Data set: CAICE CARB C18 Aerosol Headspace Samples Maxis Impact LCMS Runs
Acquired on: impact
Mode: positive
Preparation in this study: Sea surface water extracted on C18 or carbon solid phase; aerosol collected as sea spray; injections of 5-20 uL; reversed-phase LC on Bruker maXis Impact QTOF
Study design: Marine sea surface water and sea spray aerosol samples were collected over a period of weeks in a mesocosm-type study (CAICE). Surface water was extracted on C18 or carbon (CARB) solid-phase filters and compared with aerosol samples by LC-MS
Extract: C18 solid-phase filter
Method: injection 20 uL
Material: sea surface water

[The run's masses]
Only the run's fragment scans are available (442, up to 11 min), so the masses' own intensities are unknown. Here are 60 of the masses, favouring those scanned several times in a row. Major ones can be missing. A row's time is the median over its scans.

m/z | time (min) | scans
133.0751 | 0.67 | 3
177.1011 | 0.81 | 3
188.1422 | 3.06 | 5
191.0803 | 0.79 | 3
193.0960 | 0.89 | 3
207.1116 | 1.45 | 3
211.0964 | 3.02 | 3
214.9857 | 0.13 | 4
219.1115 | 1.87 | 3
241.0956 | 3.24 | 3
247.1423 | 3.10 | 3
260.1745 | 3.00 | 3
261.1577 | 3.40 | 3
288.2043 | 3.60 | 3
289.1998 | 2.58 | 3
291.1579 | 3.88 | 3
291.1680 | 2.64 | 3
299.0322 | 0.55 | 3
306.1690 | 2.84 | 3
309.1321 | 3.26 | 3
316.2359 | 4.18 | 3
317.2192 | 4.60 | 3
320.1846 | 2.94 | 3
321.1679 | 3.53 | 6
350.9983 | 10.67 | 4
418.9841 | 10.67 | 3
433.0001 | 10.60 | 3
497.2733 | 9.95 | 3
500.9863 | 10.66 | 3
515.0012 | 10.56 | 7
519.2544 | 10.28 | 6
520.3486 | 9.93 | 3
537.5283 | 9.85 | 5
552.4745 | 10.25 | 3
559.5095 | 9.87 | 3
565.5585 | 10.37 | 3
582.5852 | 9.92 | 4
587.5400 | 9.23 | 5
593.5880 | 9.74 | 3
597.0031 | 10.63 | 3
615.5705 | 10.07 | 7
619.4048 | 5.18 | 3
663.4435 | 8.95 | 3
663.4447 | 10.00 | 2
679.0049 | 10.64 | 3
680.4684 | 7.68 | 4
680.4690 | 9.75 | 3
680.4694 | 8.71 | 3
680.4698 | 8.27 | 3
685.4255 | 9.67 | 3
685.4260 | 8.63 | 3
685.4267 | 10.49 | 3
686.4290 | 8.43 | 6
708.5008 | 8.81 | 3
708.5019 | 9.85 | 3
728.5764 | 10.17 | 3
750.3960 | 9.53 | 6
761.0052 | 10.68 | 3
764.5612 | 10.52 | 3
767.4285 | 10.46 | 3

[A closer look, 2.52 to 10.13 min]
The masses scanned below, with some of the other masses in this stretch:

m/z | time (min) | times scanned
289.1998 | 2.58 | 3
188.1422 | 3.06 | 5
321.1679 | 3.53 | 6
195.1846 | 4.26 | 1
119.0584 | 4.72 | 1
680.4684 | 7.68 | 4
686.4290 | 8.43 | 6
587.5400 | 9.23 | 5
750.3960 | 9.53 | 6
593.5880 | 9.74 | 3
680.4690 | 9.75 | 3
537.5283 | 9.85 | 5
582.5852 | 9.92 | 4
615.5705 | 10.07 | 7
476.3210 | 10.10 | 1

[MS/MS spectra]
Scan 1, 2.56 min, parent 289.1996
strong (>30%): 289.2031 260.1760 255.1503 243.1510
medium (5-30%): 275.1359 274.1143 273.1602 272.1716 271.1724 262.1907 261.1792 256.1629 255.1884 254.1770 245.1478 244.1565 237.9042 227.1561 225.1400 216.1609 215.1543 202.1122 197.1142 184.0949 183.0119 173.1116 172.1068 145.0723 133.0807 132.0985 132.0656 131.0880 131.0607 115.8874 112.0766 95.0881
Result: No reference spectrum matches. Formula candidates: C16H25N4O+, score 0.49.

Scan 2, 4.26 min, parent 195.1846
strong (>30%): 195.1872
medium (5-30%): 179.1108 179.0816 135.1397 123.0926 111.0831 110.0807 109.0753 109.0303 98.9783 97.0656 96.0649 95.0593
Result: Best ion formula, uncertain: C12H23N2+.

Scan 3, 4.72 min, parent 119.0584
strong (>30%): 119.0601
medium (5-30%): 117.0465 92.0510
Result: Best ion formula, uncertain: C7H7N2+. This scan alone may not settle the call.
Assigned peaks:
- m/z 92.0510 C6H6N+ (loss of HCN)
- m/z 119.0601 precursor

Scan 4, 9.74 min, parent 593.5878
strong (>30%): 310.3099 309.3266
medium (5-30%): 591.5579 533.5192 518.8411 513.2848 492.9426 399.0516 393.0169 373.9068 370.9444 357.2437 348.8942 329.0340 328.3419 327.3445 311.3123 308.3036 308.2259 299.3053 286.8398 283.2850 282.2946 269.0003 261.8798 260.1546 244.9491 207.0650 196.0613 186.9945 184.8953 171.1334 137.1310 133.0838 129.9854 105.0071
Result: Best ion formula, uncertain: C38H77N2O2+. This scan alone may not settle the call.
Chance of each structure for C38H76N2O2 [M+H]+:
- CCCCCCCCCCCCCCCCCC(=O)NCCNC(=O)CCCCCCCCCCCCCCCCC 30%
- CC(C)CCCCCCCCCCCCCCC(=O)NCCNC(=O)CCCCCCCCCCCCCCC(C)C 5%
- not listed 65%
Assigned peaks:
- m/z 137.1310 C10H17+
- m/z 299.3053 C18H39N2O+
- m/z 309.3266 C20H41N2+
- m/z 310.3099 C20H40NO+

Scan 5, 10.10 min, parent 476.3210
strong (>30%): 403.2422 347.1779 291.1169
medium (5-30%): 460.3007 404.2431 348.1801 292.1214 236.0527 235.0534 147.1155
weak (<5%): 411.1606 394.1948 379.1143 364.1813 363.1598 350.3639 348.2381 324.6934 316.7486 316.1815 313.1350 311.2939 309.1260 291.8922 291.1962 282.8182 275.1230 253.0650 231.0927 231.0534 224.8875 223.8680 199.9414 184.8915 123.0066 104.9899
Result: Best ion formula, uncertain: C30H42N3O2+. This scan alone may not settle the call.
Assigned peaks:
- m/z 147.1155 C11H15+
- m/z 316.1815 C21H22N3+
- m/z 347.1779 C22H23N2O2+
- m/z 403.2422 C26H31N2O2+ (loss of C4H11N)
- m/z 460.3007 C29H38N3O2+ (loss of CH4)

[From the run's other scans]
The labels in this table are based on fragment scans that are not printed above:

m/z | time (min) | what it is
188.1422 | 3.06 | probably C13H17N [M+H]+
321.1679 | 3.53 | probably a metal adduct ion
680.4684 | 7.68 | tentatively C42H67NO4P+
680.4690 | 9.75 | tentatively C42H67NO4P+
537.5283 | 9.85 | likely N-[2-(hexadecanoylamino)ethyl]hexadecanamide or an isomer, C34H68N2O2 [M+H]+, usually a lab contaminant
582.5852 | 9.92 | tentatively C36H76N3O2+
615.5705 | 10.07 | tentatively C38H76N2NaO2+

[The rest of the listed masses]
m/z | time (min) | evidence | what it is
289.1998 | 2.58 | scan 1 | no label
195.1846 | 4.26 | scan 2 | tentatively C12H23N2+
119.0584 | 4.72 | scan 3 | tentatively C7H7N2+
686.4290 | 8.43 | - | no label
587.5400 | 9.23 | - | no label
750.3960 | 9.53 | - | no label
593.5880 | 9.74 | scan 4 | tentatively C38H77N2O2+
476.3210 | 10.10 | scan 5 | tentatively C30H42N3O2+